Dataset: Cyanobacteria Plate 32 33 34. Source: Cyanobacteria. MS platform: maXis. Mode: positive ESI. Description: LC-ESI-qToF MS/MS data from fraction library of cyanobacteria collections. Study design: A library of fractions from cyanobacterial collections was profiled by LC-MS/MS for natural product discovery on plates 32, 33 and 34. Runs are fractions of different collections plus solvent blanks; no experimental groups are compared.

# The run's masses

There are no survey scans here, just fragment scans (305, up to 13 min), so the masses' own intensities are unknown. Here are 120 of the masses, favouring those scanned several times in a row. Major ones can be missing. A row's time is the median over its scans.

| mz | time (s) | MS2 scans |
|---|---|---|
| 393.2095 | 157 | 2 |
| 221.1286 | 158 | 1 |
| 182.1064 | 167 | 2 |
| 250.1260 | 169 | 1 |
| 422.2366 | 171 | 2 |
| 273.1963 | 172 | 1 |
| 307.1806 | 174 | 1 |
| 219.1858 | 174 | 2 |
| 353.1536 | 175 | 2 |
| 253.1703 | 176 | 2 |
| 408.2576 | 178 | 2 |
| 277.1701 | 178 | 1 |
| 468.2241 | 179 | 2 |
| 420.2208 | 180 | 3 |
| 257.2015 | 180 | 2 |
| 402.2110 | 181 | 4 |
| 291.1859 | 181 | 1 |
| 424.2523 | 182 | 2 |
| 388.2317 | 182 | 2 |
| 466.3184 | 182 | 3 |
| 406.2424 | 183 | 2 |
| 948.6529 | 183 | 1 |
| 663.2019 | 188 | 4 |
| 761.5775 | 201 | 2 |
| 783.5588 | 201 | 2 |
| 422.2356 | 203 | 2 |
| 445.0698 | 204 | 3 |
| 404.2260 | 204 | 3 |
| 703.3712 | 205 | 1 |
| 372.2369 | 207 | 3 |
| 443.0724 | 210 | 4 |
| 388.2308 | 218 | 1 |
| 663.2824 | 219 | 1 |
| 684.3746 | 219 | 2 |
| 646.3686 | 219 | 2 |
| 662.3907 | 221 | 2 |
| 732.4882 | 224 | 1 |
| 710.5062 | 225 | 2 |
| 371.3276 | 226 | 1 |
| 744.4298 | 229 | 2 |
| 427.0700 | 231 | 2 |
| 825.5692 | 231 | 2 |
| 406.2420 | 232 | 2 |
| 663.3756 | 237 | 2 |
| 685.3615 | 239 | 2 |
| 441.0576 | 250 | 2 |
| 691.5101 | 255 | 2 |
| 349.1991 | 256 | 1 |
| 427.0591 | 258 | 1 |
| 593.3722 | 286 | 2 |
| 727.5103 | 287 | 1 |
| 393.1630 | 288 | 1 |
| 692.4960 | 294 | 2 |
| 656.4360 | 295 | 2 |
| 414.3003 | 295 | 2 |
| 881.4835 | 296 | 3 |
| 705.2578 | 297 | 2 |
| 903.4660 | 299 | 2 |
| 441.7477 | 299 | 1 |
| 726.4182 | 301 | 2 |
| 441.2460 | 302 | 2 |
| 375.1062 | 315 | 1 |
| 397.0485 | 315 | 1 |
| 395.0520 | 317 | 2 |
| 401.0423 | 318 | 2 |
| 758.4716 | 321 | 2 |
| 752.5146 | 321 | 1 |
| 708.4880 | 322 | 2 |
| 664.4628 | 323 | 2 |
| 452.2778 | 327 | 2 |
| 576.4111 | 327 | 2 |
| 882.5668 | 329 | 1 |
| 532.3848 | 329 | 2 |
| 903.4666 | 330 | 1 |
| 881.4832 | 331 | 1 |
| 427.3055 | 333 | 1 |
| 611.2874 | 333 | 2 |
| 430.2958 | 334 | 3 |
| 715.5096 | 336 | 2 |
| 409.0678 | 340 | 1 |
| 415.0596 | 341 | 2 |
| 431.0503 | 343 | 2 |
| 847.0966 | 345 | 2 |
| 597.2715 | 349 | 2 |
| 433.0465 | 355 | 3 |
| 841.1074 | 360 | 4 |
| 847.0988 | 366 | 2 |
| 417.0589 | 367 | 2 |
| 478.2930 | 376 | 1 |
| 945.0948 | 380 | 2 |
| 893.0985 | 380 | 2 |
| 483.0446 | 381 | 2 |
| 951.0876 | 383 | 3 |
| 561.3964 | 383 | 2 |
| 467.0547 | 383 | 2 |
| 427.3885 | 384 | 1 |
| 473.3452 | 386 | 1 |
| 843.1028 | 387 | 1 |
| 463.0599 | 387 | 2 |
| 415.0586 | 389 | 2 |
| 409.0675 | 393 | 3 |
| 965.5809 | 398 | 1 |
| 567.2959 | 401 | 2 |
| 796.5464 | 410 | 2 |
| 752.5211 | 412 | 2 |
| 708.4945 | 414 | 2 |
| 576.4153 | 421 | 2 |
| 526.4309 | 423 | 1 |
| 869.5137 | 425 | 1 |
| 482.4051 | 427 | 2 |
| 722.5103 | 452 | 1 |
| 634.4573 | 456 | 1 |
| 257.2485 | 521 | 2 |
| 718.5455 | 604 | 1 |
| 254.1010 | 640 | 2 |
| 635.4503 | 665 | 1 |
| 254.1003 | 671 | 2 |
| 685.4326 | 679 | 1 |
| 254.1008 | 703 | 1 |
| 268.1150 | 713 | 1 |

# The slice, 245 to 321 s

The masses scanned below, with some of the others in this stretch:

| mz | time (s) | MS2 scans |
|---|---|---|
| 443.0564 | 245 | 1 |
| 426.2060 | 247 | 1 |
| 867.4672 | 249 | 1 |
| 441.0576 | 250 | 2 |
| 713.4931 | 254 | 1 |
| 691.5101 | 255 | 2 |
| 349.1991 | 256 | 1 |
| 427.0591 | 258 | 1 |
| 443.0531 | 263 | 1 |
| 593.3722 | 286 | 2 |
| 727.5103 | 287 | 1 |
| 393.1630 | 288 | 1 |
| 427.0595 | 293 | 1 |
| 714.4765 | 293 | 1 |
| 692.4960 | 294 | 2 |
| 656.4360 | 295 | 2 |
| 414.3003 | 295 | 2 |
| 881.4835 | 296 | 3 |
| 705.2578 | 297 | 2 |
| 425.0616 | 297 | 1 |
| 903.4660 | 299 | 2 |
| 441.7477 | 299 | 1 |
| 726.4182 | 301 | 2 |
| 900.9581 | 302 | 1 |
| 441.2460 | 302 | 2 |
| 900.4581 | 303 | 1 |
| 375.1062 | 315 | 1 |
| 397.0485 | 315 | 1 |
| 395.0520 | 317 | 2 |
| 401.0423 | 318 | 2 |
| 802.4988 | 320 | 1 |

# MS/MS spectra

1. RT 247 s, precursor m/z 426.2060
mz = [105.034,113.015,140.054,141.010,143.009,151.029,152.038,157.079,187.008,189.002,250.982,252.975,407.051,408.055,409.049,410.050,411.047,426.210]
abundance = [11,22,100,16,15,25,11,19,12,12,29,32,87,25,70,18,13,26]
Not annotated.

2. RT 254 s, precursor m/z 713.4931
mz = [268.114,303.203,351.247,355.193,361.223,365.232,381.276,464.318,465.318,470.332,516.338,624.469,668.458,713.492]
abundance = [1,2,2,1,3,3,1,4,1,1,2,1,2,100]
Ion C37H66N6NaO6+, likely [M+Na]+ of C37H66N6O6; structure open. Another ion of the same compound would help confirm this. (p = 0.90).
Peaks:
- 464.318 = C22H43N5NaO4+
- 516.338 = C27H47N3NaO5+
- 713.492 = C37H66N6NaO6+ precursor

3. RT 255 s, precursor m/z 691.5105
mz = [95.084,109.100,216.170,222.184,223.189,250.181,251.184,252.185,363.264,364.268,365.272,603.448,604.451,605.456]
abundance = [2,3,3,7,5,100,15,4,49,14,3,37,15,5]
Comes out with scan 2, and together they fit one molecule, C37H66N6O6, as [M+Na]+ there and [M+H]+ here. Tentatively Almiramide D, C#CCCCCC(C)C(=O)N(C)C(C(=O)N(C)C(C(=O)NC(C(=O)N(C)C(C(=O)NC(C)C(N)=O)C(C)CC)C(C)CC)C(C)C)C(C)C or a related isomer (C37H66N6O6, [M+H]+). (p = 0.53). Likely class: Carboxylic acids and derivatives.
Peaks:
- 222.184 = C14H24NO+
- 223.189 = C7H23N6O2+
- 250.181 = C15H24NO2+
- 363.264 = C21H35N2O3+
- 603.448 = C34H59N4O5+

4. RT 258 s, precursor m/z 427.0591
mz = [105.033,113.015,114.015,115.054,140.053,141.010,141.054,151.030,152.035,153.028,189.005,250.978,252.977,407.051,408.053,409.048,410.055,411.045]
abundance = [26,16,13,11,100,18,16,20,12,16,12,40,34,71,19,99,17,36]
Losses from the precursor: H2O to 409.048, HF to 407.051. By mass alone: 115.054 C9H7+.

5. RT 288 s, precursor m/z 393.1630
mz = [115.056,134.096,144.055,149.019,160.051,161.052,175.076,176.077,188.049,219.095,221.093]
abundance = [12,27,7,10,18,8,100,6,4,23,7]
Ion formula probably C23H25N2O2S+. (p = 0.53).
Peaks:
- 134.096 = C9H12N+
- 160.051 = C10H8O2+•
- 175.076 = C11H11O2+
- 219.095 = C12H15N2S+

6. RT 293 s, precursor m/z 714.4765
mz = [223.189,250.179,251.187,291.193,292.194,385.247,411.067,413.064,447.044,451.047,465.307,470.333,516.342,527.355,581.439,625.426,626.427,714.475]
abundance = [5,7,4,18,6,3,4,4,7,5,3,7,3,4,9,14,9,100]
Ion C37H65N5NaO7+, likely [M+Na]+ of C37H65N5O7; structure open. (p = 0.86). Likely class: Carboxylic acids and derivatives. Another ion of the same compound would help confirm this.
Peaks:
- 223.189 = C10H24N4Na+
- 251.187 = C13H23N4O+
- 625.426 = C34H58N4NaO5+
- 714.475 = C37H65N5NaO7+ precursor

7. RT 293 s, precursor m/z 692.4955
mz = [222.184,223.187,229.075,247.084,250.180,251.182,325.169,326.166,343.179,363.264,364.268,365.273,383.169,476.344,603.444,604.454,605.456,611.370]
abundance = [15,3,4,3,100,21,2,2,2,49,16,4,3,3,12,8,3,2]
Appears at about the same time as scan 6, and together they fit one molecule, C37H65N5O7, as [M+Na]+ there and [M+H]+ here. The ion is then C37H66N5O7+.
Peaks:
- 222.184 = C14H24NO+
- 229.075 = C16H9N2+
- 250.180 = C15H24NO2+
- 363.264 = C21H35N2O3+
- 603.444 = C34H59N4O5+
Possible structures for C37H65N5O7 [M+H]+ (probability):
- C#CCCCCC(C)C(=O)N(C)C(C(=O)N(C)C(C(=O)NC(C(=O)N(C)C(C(=O)NC(C)C(=O)O)C(C)CC)C(C)CC)C(C)C)C(C)C (in silico): 0.22
- not listed: 0.78

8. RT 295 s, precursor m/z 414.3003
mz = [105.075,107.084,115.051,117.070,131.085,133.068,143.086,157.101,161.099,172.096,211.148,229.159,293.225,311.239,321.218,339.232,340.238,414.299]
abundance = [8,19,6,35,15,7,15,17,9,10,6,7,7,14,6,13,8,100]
Ion formula probably C26H40NO3+. (p = 0.87).
Peaks:
- 117.070 = C9H9+
- 131.085 = C10H11+
- 143.086 = C11H11+
- 157.101 = C12H13+
- 172.096 = C8H14NO3+
- 211.148 = C16H19+
- 229.159 = C16H21O+
- 293.225 = C22H29+
- 339.232 = C23H31O2+
- 340.238 = C23H32O2+•
- 414.299 = C26H40NO3+ precursor
Possible structures for C26H39NO3 [M+H]+ (probability):
- CC12CCC(OCCCN)CC1=CCC1C2CCC2(C)C(c3ccoc3)CCC12O: 0.26
- CC12CCC(OCCCN)CC1=CCC1C2CCC2(C)C1CCC2(O)c1ccoc1: 0.21
- CC12CCC(OCCCN)C=C1CCC1C2CCC2(C)C(c3ccoc3)CCC12O: 0.19
- CCC(N)OC1CCC2(C)C(=CCC3C2CCC2(C)C(c4ccoc4)CCC32O)C1: 0.08
- not listed: 0.26

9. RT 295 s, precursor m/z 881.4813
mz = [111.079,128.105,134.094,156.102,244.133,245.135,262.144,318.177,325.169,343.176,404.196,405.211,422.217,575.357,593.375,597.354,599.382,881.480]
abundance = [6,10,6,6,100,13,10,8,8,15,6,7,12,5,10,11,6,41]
Ion formula probably C46H69N6O9S+. (p = 0.60).
Peaks:
- 156.102 = C8H14NO2+
- 244.133 = C15H18NO2+
- 262.144 = C15H20NO3+
- 318.177 = C12H24N5O5+
- 881.480 = C46H69N6O9S+ precursor
Possible structures for C46H68N6O9S [M+H]+ (probability):
- Carriebowmide, CCCC1NC(=O)C(C)NC(=O)C(CC(C)C)N(C)C(=O)C(Cc2ccccc2)NC(=O)C(CC[S+](C)[O-])NC(=O)C(Cc2ccccc2)N(C)C(=O)C(C(C)C)OC(=O)C1C: 0.38
- not listed: 0.62

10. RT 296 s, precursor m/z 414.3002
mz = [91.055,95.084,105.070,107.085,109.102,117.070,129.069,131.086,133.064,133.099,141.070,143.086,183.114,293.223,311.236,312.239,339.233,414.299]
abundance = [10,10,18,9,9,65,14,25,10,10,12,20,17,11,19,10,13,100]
The ion is C26H40NO3+. (p = 0.97).
Peaks:
- 91.055 = C7H7+
- 105.070 = C8H9+
- 107.085 = C8H11+
- 109.102 = C8H13+
- 117.070 = C9H9+
- 129.069 = C10H9+
- 131.086 = C10H11+
- 141.070 = C11H9+
- 143.086 = C11H11+
- 311.236 = C22H31O+
- 339.233 = C23H31O2+
- 414.299 = C26H40NO3+ precursor

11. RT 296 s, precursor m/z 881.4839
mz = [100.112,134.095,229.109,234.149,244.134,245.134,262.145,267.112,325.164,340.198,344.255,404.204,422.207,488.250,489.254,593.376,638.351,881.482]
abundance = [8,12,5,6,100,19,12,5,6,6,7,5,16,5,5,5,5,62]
Tentatively Carriebowmide, CCCC1NC(=O)C(C)NC(=O)C(CC(C)C)N(C)C(=O)C(Cc2ccccc2)NC(=O)C(CC[S+](C)[O-])NC(=O)C(Cc2ccccc2)N(C)C(=O)C(C(C)C)OC(=O)C1C or a related isomer (C46H68N6O9S, [M+H]+). (p = 0.51). Likely class: Peptidomimetics.
Peaks:
- 100.112 = C6H14N+
- 234.149 = C14H20NO2+
- 244.134 = C15H18NO2+
- 262.145 = C15H20NO3+
- 344.255 = C17H34N3O4+
- 881.482 = C46H69N6O9S+ precursor
Possible structures for C46H68N6O9S [M+H]+ (probability):
- Carriebowmide, CCCC1NC(=O)C(C)NC(=O)C(CC(C)C)N(C)C(=O)C(Cc2ccccc2)NC(=O)C(CC[S+](C)[O-])NC(=O)C(Cc2ccccc2)N(C)C(=O)C(C(C)C)OC(=O)C1C: 0.31
- not listed: 0.69

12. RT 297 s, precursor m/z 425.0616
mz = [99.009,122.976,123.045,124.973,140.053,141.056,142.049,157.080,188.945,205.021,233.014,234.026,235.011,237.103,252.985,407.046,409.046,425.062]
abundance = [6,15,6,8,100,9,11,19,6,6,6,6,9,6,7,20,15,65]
Ion C17H24Cl3N2O2S+, likely [M+H]+ of C17H23Cl3N2O2S; structure open. (p = 0.96). Likely class: Fatty Acyls.
Peaks:
- 122.976 = C4H5Cl2+
- 123.045 = C7H7O2+
- 140.053 = C7H10NS+
- 157.080 = C7H13N2S+
- 205.021 = C7H10ClN2OS+
- 235.011 = C10H13Cl2S+
- 237.103 = C14H18ClO+
- 252.985 = C9H11Cl2O2S+
- 425.062 = C17H24Cl3N2O2S+ precursor

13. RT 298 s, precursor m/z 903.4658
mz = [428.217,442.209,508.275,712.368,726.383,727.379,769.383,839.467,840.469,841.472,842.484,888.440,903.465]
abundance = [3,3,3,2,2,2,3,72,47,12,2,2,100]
Comes out with scan 11, and the two masses fit one molecule, C46H68N6O9S, as [M+H]+ there and [M+Na]+ here. The ion is then C46H68N6NaO9S+.
Possible structures for C46H68N6O9S [M+Na]+ (probability):
- Carriebowmide, CCCC1NC(=O)C(C)NC(=O)C(CC(C)C)N(C)C(=O)C(Cc2ccccc2)NC(=O)C(CC[S+](C)[O-])NC(=O)C(Cc2ccccc2)N(C)C(=O)C(C(C)C)OC(=O)C1C: 0.27
- not listed: 0.73

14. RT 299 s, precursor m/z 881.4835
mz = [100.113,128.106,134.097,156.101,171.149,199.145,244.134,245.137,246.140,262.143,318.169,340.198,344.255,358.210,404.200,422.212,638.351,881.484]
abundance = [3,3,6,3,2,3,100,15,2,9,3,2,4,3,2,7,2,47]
Tentatively Carriebowmide, CCCC1NC(=O)C(C)NC(=O)C(CC(C)C)N(C)C(=O)C(Cc2ccccc2)NC(=O)C(CC[S+](C)[O-])NC(=O)C(Cc2ccccc2)N(C)C(=O)C(C(C)C)OC(=O)C1C or a related isomer (C46H68N6O9S, [M+H]+). (p = 0.51). Likely class: Peptidomimetics.
Peaks:
- 134.097 = C9H12N+
- 244.134 = C15H18NO2+
- 262.143 = C15H20NO3+
- 344.255 = C17H34N3O4+
- 881.484 = C46H69N6O9S+ precursor
Possible structures for C46H68N6O9S [M+H]+ (probability):
- Carriebowmide, CCCC1NC(=O)C(C)NC(=O)C(CC(C)C)N(C)C(=O)C(Cc2ccccc2)NC(=O)C(CC[S+](C)[O-])NC(=O)C(Cc2ccccc2)N(C)C(=O)C(C(C)C)OC(=O)C1C: 0.32
- not listed: 0.68

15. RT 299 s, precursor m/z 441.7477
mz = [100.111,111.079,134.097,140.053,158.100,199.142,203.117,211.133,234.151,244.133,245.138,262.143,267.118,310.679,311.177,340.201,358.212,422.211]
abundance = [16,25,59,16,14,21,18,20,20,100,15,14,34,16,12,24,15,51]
By mass alone: 134.097 C9H12N+.

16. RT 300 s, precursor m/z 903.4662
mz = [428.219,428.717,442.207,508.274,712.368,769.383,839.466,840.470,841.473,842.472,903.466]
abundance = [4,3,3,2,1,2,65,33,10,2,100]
Comes out with scan 11, and the two masses fit one molecule, C46H68N6O9S, as [M+H]+ there and [M+Na]+ here. Tentatively Carriebowmide, CCCC1NC(=O)C(C)NC(=O)C(CC(C)C)N(C)C(=O)C(Cc2ccccc2)NC(=O)C(CC[S+](C)[O-])NC(=O)C(Cc2ccccc2)N(C)C(=O)C(C(C)C)OC(=O)C1C or a related isomer (C46H68N6O9S, [M+Na]+). (p = 0.50).
Possible structures for C46H68N6O9S [M+Na]+ (probability):
- Carriebowmide, CCCC1NC(=O)C(C)NC(=O)C(CC(C)C)N(C)C(=O)C(Cc2ccccc2)NC(=O)C(CC[S+](C)[O-])NC(=O)C(Cc2ccccc2)N(C)C(=O)C(C(C)C)OC(=O)C1C: 0.27
- not listed: 0.73

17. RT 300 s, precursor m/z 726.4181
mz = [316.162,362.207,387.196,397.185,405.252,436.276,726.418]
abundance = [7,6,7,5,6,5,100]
Ion formula probably C40H57N5NaO6+. A better scan would help confirm this. (p = 0.68).
Peaks:
- 387.196 = C26H27O3+
- 726.418 = C40H57N5NaO6+ precursor
Possible structures for C40H57N5O6 [M+Na]+ (probability):
- Carmabin A, C#CCCCCC(C)CC(C)C(=O)N(C)C(Cc1ccccc1)C(=O)NC(C)C(=O)N(C)C(C)C(=O)N(C)C(Cc1ccc(OC)cc1)C(N)=O: 0.32
- not listed: 0.68

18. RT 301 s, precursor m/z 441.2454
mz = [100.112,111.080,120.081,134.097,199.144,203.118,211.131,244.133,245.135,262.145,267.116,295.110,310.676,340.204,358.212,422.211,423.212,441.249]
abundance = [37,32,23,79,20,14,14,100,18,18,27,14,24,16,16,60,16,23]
By mass alone: 134.097 C9H12N+, 120.081 C8H10N+, 100.112 C6H14N+.

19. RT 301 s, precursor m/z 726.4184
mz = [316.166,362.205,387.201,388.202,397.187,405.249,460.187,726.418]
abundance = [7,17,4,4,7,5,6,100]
Ion C40H57N5NaO6+, likely [M+Na]+ of C40H57N5O6; structure open. Another ion of the same compound would help confirm this. (p = 0.74)

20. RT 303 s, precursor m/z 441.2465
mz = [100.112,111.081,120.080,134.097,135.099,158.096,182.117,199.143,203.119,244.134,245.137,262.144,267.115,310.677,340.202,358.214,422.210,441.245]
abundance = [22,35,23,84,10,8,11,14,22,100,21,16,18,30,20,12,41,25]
By mass alone: 134.097 C9H12N+, 120.080 C8H10N+, 111.081 C7H11O+, 100.112 C6H14N+.

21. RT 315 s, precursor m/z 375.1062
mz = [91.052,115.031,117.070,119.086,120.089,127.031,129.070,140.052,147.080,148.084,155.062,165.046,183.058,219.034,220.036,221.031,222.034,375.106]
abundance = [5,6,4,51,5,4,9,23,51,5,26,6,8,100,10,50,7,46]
By mass alone: 129.070 C10H9+, 119.086 C9H11+.

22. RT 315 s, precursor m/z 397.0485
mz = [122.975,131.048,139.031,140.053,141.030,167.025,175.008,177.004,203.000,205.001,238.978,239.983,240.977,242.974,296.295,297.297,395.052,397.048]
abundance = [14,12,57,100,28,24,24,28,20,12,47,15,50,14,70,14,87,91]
Ion formula probably C16H22Cl3N2OS+. The selected precursor is its M+2 isotope peak. (p = 0.59)

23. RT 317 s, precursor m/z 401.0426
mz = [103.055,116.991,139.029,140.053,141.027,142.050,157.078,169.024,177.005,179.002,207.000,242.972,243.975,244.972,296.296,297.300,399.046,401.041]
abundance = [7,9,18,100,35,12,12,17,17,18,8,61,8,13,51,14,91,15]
By mass alone: 169.024 C6H5N2O4+, 142.050 C6H8NO3+.

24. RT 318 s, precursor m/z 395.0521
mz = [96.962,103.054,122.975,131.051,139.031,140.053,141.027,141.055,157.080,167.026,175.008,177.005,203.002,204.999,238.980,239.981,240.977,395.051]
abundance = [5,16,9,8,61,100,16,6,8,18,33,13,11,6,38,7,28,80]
Ion C16H22Cl3N2OS+, likely [M+H]+ of C16H21Cl3N2OS; structure open. (p = 0.98). Likely class: Fatty Acyls.
Peaks:
- 103.054 = C8H7+
- 139.031 = C8H8Cl+
- 140.053 = C7H10NS+
- 157.080 = C7H13N2S+
- 167.026 = C9H8ClO+
- 203.002 = C9H9Cl2O+
- 395.051 = C16H22Cl3N2OS+ precursor
Possible structures for C16H21Cl3N2OS [M+H]+ (probability):
- CC(C)C(NC(=O)C=CC=CCC(C)C(Cl)(Cl)Cl)c1nccs1: 0.49
- not listed: 0.51

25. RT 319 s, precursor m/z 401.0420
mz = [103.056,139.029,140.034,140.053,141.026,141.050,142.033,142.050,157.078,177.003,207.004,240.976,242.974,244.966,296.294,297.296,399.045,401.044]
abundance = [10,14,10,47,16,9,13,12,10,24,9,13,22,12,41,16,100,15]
By mass alone: 142.050 C6H8NO3+, 140.034 C6H6NO3+.

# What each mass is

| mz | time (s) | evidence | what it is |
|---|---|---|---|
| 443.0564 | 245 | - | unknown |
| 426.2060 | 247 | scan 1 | unknown |
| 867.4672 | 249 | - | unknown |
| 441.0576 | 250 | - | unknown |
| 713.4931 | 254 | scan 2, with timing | probably [M+Na]+ of the molecule that gives 691.5101 (tentatively Almiramide D or an isomer) |
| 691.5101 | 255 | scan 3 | tentatively Almiramide D or an isomer, C37H66N6O6 [M+H]+ |
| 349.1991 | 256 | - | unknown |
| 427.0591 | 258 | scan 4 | unknown |
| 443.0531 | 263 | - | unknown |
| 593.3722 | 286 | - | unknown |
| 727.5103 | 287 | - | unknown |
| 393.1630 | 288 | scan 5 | tentatively C23H25N2O2S+ |
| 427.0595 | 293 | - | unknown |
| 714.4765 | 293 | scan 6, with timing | probably [M+Na]+ of the molecule that gives 692.4960 (C37H65N5O7) |
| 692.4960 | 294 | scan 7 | probably C37H65N5O7 [M+H]+ |
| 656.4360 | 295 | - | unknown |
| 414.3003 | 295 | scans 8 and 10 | tentatively C26H40NO3+ |
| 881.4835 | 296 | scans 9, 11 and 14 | tentatively Carriebowmide or an isomer, C46H68N6O9S [M+H]+ |
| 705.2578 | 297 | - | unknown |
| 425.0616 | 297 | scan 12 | probably C17H23Cl3N2O2S [M+H]+ |
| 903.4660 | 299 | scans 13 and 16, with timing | probably [M+Na]+ of the molecule that gives 881.4835 (tentatively Carriebowmide or an isomer) |
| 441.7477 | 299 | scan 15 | unknown |
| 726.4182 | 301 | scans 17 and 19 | probably C40H57N5O6 [M+Na]+ |
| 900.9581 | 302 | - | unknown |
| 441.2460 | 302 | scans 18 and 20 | unknown |
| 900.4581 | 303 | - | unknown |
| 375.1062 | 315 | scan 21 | unknown |
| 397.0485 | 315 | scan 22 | perhaps an isotope peak of C16H22Cl3N2OS+ |
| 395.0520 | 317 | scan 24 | probably C16H21Cl3N2OS [M+H]+ |
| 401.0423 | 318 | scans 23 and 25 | unknown |
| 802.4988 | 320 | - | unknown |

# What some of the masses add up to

- At 255 s, 2 masses probably come from one molecule, tentatively Almiramide D or an isomer (C37H66N6O6): 691.5101 [M+H]+ and 713.4931 [M+Na]+.
- At 294 s, 2 masses probably come from one molecule, C37H65N5O7: 692.4960 [M+H]+ and 714.4765 [M+Na]+.
- At 296 s, 2 masses probably come from one molecule, tentatively Carriebowmide or an isomer (C46H68N6O9S): 881.4835 [M+H]+ and 903.4660 [M+Na]+.